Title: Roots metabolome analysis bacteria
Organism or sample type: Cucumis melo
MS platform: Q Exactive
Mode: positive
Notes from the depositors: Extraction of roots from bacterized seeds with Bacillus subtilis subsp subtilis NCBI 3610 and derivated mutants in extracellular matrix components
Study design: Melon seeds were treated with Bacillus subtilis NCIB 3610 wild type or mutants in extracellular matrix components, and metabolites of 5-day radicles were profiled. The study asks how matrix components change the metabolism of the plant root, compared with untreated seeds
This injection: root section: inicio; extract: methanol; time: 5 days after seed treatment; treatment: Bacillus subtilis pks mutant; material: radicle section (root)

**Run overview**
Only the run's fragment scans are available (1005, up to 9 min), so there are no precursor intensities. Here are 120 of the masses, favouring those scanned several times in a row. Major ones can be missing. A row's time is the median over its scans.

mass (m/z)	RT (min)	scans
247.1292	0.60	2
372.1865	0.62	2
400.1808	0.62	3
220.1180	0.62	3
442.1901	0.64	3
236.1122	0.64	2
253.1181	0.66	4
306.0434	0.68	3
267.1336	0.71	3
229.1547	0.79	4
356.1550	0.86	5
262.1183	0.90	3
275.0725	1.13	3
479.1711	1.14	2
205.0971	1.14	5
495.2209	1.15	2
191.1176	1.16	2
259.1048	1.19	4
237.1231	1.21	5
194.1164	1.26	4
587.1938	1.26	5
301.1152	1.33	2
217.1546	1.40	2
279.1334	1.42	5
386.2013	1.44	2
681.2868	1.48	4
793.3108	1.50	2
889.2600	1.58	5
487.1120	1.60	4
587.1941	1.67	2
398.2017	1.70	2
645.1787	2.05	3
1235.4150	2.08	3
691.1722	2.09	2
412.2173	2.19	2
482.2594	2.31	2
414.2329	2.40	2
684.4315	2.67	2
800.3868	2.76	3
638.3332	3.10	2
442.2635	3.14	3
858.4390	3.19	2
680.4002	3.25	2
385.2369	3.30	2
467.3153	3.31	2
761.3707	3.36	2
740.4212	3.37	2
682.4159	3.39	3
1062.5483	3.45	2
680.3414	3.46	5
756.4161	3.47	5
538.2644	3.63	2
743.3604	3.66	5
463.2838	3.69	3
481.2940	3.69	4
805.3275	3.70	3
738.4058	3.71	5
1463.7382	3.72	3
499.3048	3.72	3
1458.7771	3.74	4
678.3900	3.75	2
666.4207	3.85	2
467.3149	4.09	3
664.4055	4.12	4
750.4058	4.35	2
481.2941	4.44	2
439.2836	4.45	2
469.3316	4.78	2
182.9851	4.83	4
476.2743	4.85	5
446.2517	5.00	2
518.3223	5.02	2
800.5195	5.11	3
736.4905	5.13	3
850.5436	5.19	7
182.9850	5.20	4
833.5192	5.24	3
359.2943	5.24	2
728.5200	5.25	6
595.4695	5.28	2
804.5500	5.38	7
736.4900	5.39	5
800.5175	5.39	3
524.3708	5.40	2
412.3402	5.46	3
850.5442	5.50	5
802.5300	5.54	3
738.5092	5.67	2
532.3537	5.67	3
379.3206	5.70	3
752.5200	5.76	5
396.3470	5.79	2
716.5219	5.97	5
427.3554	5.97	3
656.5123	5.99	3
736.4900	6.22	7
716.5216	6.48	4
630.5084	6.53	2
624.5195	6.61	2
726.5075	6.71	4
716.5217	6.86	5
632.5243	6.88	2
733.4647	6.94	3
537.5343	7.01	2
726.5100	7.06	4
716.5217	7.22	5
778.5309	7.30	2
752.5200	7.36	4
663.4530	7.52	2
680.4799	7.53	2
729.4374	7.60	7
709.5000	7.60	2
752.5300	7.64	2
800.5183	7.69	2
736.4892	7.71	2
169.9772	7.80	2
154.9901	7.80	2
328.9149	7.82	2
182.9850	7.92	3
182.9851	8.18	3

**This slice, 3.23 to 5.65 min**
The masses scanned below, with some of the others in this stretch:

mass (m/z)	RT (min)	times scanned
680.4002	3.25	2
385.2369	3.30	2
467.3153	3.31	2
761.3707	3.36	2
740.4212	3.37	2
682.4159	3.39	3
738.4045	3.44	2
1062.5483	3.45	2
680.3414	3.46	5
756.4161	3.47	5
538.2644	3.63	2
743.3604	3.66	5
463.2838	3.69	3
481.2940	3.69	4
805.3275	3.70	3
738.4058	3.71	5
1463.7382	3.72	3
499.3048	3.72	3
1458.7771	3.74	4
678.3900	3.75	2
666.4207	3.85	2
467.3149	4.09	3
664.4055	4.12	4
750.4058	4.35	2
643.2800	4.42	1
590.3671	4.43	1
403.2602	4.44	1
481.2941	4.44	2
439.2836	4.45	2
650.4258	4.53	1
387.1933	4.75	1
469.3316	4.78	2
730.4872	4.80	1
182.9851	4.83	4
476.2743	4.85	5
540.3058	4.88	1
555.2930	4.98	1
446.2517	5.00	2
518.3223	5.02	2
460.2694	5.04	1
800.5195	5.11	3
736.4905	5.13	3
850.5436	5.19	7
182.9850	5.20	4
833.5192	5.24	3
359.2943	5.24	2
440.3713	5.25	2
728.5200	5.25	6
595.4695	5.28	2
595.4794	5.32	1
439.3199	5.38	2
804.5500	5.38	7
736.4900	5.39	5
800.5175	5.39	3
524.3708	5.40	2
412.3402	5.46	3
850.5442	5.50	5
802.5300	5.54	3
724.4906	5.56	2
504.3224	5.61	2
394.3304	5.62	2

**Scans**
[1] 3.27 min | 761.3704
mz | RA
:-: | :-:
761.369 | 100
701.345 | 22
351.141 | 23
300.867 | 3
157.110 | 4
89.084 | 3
Ion formula probably C38H58NaO14+. A better scan would help confirm this.

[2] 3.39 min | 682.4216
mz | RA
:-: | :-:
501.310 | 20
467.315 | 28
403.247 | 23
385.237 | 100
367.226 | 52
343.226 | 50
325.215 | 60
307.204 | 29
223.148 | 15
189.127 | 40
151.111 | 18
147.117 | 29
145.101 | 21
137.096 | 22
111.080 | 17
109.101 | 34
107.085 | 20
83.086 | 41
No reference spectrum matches. Ranked ion formulas (unconfirmed): C40H61NO6P+ 0.11. Small ions: 147.117 C11H15+, 145.101 C11H13+, 137.096 C9H13O+, 111.080 C7H11O+, 109.101 C8H13+, 107.085 C8H11+, 83.086 C6H11+.

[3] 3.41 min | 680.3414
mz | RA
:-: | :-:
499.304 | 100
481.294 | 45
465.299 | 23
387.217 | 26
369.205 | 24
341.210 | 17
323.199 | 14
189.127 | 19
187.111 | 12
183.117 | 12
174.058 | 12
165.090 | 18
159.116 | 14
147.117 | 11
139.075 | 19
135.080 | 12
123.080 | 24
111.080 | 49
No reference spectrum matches. Ranked ion formulas (unconfirmed): C38H50NO10+ 0.46. Small ions: 159.116 C12H15+, 147.117 C11H15+, 135.080 C9H11O+, 123.080 C8H11O+, 111.080 C7H11O+.

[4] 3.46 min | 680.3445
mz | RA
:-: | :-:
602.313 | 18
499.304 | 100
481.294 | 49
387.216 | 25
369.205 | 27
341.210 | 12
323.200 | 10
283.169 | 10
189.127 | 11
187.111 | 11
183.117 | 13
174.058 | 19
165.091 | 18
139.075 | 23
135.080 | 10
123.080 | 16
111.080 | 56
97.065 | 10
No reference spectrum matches. Ranked ion formulas (unconfirmed): C38H50NO10+ 0.08. Small ions: 111.080 C7H11O+, 97.065 C6H9O+.

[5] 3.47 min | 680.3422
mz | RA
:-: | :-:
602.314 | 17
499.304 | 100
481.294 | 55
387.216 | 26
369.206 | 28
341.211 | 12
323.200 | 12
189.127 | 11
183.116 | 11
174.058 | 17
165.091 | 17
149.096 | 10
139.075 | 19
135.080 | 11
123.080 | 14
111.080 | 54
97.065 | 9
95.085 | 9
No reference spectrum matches. Ranked ion formulas (unconfirmed): C38H50NO10+ 0.37. Small ions: 95.085 C7H11+.

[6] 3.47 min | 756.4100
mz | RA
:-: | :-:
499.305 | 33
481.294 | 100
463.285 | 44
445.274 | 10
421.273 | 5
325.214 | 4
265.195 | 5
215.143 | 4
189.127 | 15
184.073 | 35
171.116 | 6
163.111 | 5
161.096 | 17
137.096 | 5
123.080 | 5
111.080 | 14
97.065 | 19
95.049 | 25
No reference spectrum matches. Ranked ion formulas (unconfirmed): C45H58NO9+ 0.33. Small ions: 171.116 C13H15+, 97.065 C6H9O+.

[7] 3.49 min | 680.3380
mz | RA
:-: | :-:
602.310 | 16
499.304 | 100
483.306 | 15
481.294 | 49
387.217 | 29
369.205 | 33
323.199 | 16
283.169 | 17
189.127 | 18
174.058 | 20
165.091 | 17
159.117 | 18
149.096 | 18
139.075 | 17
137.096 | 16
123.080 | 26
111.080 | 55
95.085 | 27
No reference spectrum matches. Ranked ion formulas (unconfirmed): C31H55NO13P+ 0.09. Small ions: 159.117 C12H15+, 149.096 C10H13O+, 123.080 C8H11O+, 111.080 C7H11O+, 95.085 C7H11+.

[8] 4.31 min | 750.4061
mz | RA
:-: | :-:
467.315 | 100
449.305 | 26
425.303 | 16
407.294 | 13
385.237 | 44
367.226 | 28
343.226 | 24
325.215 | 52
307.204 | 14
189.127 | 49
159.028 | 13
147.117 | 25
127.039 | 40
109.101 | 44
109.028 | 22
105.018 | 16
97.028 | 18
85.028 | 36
C39H60NO13+; most likely C39H56O13 as [M+NH4]+. No structure assigned. (p = 0.81).
Structure candidates for C39H56O13 [M+NH4]+, most likely first:
CC(C)=CC1CC(C)(O)C2C(CC3(C)C4CC=C5C(CC(OC6OC(COC(=O)CC(=O)O)C(O)C(O)C6O)C(=O)C5(C)C)C4(C)C(=O)CC23C)O1 (in silico), p=0.17
not listed, p=0.83
Peaks:
85.028 C4H5O2+
97.028 C5H5O2+
105.018 C3H5O4+
109.028 C6H5O2+
109.101 C8H13+
127.039 C6H7O3+
147.117 C11H15+
159.028 C6H7O5+
189.127 C13H17O+
307.204 C22H27O+
325.215 C22H29O2+
343.226 C22H31O3+
367.226 C24H31O3+
385.237 C24H33O4+
407.294 C28H39O2+
425.303 C28H41O3+
449.305 C30H41O3+
467.315 C30H43O4+

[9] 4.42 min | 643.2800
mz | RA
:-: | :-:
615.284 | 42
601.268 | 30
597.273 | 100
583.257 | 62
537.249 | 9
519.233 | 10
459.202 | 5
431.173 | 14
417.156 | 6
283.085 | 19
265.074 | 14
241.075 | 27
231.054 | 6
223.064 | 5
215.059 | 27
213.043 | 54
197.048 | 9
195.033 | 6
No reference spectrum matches. Ranked ion formulas (unconfirmed): C31H49O10P2+ 0.09. Neutral losses: CO to 615.284, C2H2O to 601.268, CH2O2 to 597.273, C2H4O2 to 583.257.

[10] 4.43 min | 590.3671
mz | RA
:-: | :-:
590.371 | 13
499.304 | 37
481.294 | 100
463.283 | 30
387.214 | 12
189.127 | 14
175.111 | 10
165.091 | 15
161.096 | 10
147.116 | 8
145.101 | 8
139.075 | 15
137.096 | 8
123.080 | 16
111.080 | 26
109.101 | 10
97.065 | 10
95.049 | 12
Tentatively CCC(=O)OC(C)(C)C=CC(=O)C(C)(O)C1C(O)CC2(C)C3CC=C4C(CC(O)C(=O)C4(C)C)C3(C)C(=O)CC12C (C33H48O8, [M+NH4]+). (p = 0.62).
Structure candidates for C33H48O8 [M+NH4]+, most likely first:
CCC(=O)OC(C)(C)C=CC(=O)C(C)(O)C1C(O)CC2(C)C3CC=C4C(CC(O)C(=O)C4(C)C)C3(C)C(=O)CC12C, p=0.62
not listed, p=0.38
Peaks:
95.049 C6H7O+
97.065 C6H9O+
109.101 C8H13+
111.080 C7H11O+
123.080 C8H11O+
137.096 C9H13O+
139.075 C8H11O2+
145.101 C11H13+
147.116 C11H15+
161.096 C11H13O+
165.091 C10H13O2+
175.111 C12H15O+
189.127 C13H17O+
463.283 C30H39O4+
481.294 C30H41O5+
499.304 C30H43O6+ loss of C3H9NO2
590.371 C33H52NO8+ (precursor)

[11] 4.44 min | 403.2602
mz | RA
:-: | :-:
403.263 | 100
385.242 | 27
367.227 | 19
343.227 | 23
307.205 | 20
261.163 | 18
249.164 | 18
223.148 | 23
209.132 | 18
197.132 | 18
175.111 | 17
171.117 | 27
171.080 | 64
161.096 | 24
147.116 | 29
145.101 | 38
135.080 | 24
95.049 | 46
Ion formula probably C28H35O2+. This ion alone may not settle the call. (p = 0.52).
Peaks:
95.049 C6H7O+
135.080 C9H11O+
145.101 C11H13+
147.116 C11H15+
161.096 C11H13O+
171.080 C12H11O+
171.117 C13H15+
175.111 C12H15O+
197.132 C15H17+
209.132 C16H17+ loss of C12H18O2
223.148 C17H19+ loss of C11H16O2
249.164 C19H21+ loss of C9H14O2
261.163 C20H21+ loss of C8H14O2
307.205 C22H27O+ loss of C6H8O
403.263 C28H35O2+ (precursor)

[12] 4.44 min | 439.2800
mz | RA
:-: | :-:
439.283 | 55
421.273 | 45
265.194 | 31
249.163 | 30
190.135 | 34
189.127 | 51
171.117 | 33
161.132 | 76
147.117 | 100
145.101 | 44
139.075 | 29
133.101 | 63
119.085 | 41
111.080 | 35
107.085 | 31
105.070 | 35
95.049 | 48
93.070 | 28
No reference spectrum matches. Ranked ion formulas (unconfirmed): C21H44O7P+ 0.41. Small ions: 171.117 C13H15+, 161.132 C12H17+, 147.117 C11H15+, 145.101 C11H13+, 133.101 C10H13+, 119.085 C9H11+, 111.080 C7H11O+, 107.085 C8H11+, 105.070 C8H9+, 95.049 C6H7O+, 93.070 C7H9+.

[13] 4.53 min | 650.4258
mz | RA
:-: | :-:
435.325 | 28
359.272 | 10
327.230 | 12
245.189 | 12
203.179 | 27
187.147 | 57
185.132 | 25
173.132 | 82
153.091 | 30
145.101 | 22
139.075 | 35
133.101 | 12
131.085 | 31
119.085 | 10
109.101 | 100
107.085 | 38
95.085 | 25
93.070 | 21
C36H60NO9+; most likely C36H56O9 as [M+NH4]+. No structure assigned. (p = 0.84).
Peaks:
93.070 C7H9+
95.085 C7H11+
107.085 C8H11+
109.101 C8H13+
119.085 C9H11+
131.085 C10H11+
133.101 C10H13+
139.075 C8H11O2+
145.101 C11H13+
153.091 C9H13O2+
173.132 C13H17+
185.132 C14H17+
187.147 C14H19+
203.179 C15H23+
245.189 C17H25O+
327.230 C22H31O2+

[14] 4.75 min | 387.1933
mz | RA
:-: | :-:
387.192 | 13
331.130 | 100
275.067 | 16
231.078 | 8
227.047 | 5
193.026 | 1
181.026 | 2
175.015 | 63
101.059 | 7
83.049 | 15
Ion formula probably C21H27N2O5+. (p = 0.75).
Peaks:
83.049 C5H7O+
101.059 C5H9O2+
275.067 C13H11N2O5+ loss of C8H16
331.130 C17H19N2O5+ loss of C4H8
387.192 C21H27N2O5+ (precursor)

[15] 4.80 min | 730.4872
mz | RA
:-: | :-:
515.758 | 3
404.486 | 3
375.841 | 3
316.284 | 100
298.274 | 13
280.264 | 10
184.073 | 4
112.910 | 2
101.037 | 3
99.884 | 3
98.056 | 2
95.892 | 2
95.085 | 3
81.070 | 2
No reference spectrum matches. Ranked ion formulas (unconfirmed): C42H68NO9+ 0.52. The first would be C42H67NO9 as [M+H]+. If C42H68NO9+: fragment formulas: 316.284 C18H38NO3+, 298.274 C18H36NO2+, 280.264 C18H34NO+.

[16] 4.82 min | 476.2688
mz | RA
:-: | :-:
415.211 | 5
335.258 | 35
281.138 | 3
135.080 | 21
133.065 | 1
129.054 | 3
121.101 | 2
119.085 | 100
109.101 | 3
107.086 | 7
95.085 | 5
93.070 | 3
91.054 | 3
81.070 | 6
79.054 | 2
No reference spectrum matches. Ranked ion formulas (unconfirmed): C23H44NO5P2+ 0.20. Small ions: 135.080 C9H11O+, 119.085 C9H11+, 107.086 C8H11+, 81.070 C6H9+.

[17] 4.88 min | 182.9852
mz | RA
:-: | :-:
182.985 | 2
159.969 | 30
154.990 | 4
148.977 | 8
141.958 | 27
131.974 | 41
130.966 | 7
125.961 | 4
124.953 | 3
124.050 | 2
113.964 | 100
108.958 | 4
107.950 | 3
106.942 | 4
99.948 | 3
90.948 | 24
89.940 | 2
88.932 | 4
Reads as iron adduct ion (FeC5H7N2O2+). (p = 0.91)

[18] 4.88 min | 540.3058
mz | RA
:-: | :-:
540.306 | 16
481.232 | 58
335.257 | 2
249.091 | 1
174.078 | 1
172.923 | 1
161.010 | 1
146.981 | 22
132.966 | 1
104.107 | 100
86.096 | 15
C26H48NNaO7P+; most likely C26H48NO7P as [M+Na]+. No structure assigned. (p = 0.93). Class: Glycerophospholipids. A better scan would help confirm this.
Peaks:
86.096 C5H12N+
104.107 C5H14NO+
146.981 C2H5NaO4P+
481.232 C23H39NaO7P+ loss of C3H9N
540.306 C26H48NNaO7P+ (precursor)

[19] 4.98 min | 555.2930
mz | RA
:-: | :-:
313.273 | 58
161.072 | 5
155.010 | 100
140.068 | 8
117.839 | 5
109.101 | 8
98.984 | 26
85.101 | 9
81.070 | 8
A weak lead: LPI 16:0, C25H49O12P, [M+H-H2O]+. (p = 0.63).
Peaks:
81.070 C6H9+
85.101 C6H13+
98.984 H4O4P+
109.101 C8H13+
155.010 C3H8O5P+
313.273 C19H37O3+

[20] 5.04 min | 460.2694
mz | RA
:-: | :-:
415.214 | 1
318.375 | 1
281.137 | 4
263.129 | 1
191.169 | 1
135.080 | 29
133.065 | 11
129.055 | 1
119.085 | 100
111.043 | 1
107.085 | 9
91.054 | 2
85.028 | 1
C26H38NO6+; most likely C26H34O6 as [M+NH4]+. No structure assigned. A better scan would help confirm this. (p = 0.75).
Peaks:
107.085 C8H11+
119.085 C9H11+
133.065 C9H9O+
135.080 C9H11O+

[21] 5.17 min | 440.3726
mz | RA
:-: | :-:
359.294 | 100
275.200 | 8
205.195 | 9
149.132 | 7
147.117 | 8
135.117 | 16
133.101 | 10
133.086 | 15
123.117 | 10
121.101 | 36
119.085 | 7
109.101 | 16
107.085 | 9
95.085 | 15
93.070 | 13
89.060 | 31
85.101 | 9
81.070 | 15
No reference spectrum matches. Formula: undetermined. Small ions: 149.132 C11H17+, 147.117 C11H15+, 135.117 C10H15+, 133.101 C10H13+, 133.086 C6H13O3+, 123.117 C9H15+, 121.101 C9H13+, 119.085 C9H11+, 109.101 C8H13+, 107.085 C8H11+, 95.085 C7H11+, 93.070 C7H9+, 89.060 C4H9O2+, 85.101 C6H13+, 81.070 C6H9+. Commonly read as 89.060 (polyethylene glycol unit), though other structures fit.

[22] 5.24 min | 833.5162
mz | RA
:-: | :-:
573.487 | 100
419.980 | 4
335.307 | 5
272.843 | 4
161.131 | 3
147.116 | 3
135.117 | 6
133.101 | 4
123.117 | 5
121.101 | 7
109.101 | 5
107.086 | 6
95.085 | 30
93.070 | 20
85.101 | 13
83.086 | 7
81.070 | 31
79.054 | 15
A weak lead: PI 34:3, C43H77O13P, [M+H]+. (p = 0.52).
Peaks:
79.054 C6H7+
81.070 C6H9+
83.086 C6H11+
85.101 C6H13+
93.070 C7H9+
95.085 C7H11+
107.086 C8H11+
109.101 C8H13+
121.101 C9H13+
123.117 C9H15+
135.117 C10H15+
573.487 C37H65O4+

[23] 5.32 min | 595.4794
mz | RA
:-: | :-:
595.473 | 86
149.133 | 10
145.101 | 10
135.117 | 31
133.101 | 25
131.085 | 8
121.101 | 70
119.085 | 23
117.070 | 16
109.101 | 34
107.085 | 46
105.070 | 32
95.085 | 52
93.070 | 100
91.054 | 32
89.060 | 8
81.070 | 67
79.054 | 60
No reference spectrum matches. Ranked ion formulas (unconfirmed): C33H63N4O5+ 0.11. Small ions: 149.133 C11H17+, 145.101 C11H13+, 135.117 C10H15+, 133.101 C10H13+, 131.085 C10H11+, 121.101 C9H13+, 119.085 C9H11+, 117.070 C9H9+, 109.101 C8H13+, 107.085 C8H11+, 105.070 C8H9+, 95.085 C7H11+, 93.070 C7H9+, 91.054 C7H7+, 89.060 C4H9O2+, 81.070 C6H9+, 79.054 C6H7+. Commonly read as 91.054 (benzyl or tropylium), though other structures fit.

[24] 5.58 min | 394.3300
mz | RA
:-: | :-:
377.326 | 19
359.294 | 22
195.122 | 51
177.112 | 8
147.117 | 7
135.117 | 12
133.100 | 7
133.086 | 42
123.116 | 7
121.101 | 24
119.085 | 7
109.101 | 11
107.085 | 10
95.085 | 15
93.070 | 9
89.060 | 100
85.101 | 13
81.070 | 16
C24H44NO3+; most likely C24H40O3 as [M+NH4]+. No structure assigned. A better scan would help confirm this. (p = 0.76).
Peaks:
81.070 C6H9+
85.101 C6H13+
93.070 C7H9+
95.085 C7H11+
107.085 C8H11+
109.101 C8H13+
119.085 C9H11+
121.101 C9H13+
123.116 C9H15+
133.100 C10H13+
135.117 C10H15+
147.117 C11H15+
359.294 C24H39O2+ loss of H2O + NH3

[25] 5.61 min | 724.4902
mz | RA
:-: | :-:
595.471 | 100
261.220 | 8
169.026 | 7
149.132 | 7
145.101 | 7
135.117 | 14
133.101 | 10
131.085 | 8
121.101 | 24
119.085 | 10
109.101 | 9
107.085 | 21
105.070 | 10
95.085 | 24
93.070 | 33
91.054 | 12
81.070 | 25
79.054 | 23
Ion formula probably C40H71NO8P+. (p = 0.86).
Peaks:
79.054 C6H7+
81.070 C6H9+
91.054 C7H7+
93.070 C7H9+
95.085 C7H11+
105.070 C8H9+
107.085 C8H11+
109.101 C8H13+
119.085 C9H11+
121.101 C9H13+
131.085 C10H11+
133.101 C10H13+
135.117 C10H15+
145.101 C11H13+
149.132 C11H17+
169.026 C4H10O5P+
261.220 C18H29O+

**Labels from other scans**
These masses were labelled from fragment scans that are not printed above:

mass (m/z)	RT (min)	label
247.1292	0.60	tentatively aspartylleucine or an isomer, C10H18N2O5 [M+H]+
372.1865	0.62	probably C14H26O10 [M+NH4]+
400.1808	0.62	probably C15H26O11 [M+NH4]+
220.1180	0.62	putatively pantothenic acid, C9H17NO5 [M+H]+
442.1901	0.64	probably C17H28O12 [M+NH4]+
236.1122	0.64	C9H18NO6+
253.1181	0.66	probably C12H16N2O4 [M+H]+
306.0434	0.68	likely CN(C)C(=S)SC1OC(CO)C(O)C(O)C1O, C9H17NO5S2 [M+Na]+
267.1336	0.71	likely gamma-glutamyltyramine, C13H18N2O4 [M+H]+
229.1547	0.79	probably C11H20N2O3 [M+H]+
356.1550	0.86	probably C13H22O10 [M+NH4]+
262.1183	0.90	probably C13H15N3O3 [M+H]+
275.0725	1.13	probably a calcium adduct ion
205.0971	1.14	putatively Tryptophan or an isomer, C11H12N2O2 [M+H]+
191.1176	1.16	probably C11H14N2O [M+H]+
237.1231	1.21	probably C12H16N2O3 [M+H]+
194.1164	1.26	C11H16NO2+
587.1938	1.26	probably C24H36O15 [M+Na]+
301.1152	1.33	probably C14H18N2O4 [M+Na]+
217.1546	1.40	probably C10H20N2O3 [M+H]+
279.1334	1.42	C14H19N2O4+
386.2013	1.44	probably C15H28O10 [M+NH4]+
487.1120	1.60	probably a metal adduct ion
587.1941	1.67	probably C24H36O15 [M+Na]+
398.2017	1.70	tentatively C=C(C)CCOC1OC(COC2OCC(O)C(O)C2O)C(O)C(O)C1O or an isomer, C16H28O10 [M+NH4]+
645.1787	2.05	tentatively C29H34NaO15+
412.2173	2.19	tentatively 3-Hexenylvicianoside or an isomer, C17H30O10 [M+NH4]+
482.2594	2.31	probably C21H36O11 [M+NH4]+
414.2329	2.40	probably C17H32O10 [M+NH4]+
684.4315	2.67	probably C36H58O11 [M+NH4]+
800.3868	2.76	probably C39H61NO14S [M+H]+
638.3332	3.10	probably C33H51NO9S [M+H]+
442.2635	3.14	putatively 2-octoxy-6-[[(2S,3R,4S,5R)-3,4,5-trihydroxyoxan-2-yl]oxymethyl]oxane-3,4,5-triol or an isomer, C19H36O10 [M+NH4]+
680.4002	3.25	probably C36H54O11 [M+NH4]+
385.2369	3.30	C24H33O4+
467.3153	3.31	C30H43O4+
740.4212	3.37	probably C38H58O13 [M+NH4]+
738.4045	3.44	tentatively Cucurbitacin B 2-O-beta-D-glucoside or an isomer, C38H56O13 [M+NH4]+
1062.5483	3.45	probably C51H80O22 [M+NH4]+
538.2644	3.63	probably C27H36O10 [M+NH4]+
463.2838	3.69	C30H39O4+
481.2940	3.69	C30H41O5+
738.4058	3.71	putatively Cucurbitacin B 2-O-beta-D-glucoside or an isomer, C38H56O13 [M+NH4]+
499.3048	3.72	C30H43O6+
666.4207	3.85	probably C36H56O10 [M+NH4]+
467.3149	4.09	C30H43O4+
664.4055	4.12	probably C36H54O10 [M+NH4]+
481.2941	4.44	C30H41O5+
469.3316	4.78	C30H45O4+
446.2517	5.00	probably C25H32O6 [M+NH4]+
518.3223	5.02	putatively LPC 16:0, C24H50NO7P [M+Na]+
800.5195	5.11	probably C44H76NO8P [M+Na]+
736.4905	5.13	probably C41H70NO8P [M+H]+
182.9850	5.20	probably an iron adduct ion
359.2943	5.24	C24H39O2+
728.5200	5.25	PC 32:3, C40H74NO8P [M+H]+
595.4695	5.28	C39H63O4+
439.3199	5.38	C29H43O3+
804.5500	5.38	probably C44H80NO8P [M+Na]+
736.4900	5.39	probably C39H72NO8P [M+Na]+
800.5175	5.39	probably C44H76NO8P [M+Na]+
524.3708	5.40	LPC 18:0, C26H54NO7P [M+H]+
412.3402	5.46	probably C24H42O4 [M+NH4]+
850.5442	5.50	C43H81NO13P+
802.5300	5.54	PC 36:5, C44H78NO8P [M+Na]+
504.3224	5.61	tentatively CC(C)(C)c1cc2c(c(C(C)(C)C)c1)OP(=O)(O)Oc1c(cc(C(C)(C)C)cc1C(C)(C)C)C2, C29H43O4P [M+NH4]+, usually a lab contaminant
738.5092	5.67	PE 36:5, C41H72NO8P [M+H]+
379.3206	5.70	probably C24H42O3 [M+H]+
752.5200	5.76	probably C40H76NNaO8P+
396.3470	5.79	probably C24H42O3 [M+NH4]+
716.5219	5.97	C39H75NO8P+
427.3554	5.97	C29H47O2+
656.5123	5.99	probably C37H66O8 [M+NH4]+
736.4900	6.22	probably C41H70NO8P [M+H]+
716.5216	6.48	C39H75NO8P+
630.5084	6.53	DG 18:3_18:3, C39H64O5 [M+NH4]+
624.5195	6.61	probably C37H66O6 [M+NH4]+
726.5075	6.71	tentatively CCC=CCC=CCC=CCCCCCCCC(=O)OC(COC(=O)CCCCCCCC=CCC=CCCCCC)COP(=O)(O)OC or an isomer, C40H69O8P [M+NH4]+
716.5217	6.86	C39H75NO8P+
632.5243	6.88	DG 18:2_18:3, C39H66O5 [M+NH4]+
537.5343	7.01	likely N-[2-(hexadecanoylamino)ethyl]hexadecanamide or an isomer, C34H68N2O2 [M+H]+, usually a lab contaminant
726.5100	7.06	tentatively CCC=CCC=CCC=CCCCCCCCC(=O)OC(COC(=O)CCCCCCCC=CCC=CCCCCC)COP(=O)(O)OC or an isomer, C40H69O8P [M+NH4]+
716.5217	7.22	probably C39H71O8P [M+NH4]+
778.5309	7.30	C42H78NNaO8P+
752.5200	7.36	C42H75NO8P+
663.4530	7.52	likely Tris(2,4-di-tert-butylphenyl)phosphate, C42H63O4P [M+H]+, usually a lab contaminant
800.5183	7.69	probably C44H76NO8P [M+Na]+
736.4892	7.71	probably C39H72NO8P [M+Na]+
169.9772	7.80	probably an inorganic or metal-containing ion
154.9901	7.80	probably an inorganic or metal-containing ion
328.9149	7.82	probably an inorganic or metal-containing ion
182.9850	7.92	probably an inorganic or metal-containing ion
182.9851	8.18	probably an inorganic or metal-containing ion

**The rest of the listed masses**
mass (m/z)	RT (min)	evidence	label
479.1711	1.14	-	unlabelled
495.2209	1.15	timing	probably [2M+Na]+ of the molecule that gives 237.1231 (C12H16N2O3)
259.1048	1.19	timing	probably [M+Na]+ of the molecule that gives 237.1231 (C12H16N2O3)
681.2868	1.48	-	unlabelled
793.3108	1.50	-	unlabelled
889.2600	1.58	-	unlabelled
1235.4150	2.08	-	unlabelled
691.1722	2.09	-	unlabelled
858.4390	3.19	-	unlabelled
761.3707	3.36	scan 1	tentatively C38H58NaO14+
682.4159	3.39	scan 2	unlabelled
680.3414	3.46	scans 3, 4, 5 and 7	unlabelled
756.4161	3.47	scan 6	unlabelled
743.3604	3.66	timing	probably [M+Na]+ of the molecule that gives 738.4058 (putatively Cucurbitacin B 2-O-beta-D-glucoside or an isomer)
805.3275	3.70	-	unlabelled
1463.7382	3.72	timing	probably [2M+Na]+ of the molecule that gives 738.4058 (putatively Cucurbitacin B 2-O-beta-D-glucoside or an isomer)
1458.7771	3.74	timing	probably [2M+NH4]+ of the molecule that gives 738.4058 (putatively Cucurbitacin B 2-O-beta-D-glucoside or an isomer)
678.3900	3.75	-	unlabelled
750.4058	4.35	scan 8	probably C39H56O13 [M+NH4]+
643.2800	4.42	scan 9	unlabelled
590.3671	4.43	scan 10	tentatively CCC(=O)OC(C)(C)C=CC(=O)C(C)(O)C1C(O)CC2(C)C3CC=C4C(CC(O)C(=O)C4(C)C)C3(C)C(=O)CC12C, C33H48O8 [M+NH4]+
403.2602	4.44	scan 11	tentatively C28H35O2+
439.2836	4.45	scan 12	unlabelled
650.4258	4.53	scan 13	probably C36H56O9 [M+NH4]+
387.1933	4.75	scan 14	tentatively C21H27N2O5+
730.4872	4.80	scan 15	unlabelled
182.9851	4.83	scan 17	probably an iron adduct ion
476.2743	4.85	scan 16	unlabelled
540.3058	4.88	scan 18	probably C26H48NO7P [M+Na]+
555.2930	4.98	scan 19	tentatively LPI 16:0, C25H49O12P [M+H-H2O]+
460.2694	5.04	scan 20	probably C26H34O6 [M+NH4]+
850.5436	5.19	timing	probably [M+NH4]+ of the molecule that gives 833.5192 (tentatively PI 34:3)
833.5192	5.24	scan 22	tentatively PI 34:3, C43H77O13P [M+H]+
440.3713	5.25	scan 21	unlabelled
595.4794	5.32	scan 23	unlabelled
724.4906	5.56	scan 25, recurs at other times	tentatively C40H71NO8P+ (perhaps background, or a peak's tail)
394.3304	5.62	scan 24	probably C24H40O3 [M+NH4]+
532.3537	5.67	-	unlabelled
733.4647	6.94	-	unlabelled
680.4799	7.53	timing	probably [M+NH4]+ of the molecule that gives 663.4530 (likely Tris(2,4-di-tert-butylphenyl)phosphate), usually a lab contaminant
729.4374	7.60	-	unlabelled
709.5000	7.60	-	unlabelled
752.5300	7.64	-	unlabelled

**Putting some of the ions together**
- At 1.21 min, 3 masses probably come from one molecule, C12H16N2O3: 237.1231 [M+H]+, 259.1048 [M+Na]+ and 495.2209 [2M+Na]+.
- At 3.71 min, 4 masses probably come from one molecule, putatively Cucurbitacin B 2-O-beta-D-glucoside or an isomer (C38H56O13): 738.4058 [M+NH4]+, 743.3604 [M+Na]+, 1463.7382 [2M+Na]+ and 1458.7771 [2M+NH4]+.
- At 5.24 min, 2 masses probably come from one molecule, tentatively PI 34:3 (C43H77O13P): 833.5192 [M+H]+ and 850.5436 [M+NH4]+.
- At 7.52 min, 2 masses probably come from one molecule, likely Tris(2,4-di-tert-butylphenyl)phosphate (C42H63O4P), usually a lab contaminant: 663.4530 [M+H]+ and 680.4799 [M+NH4]+.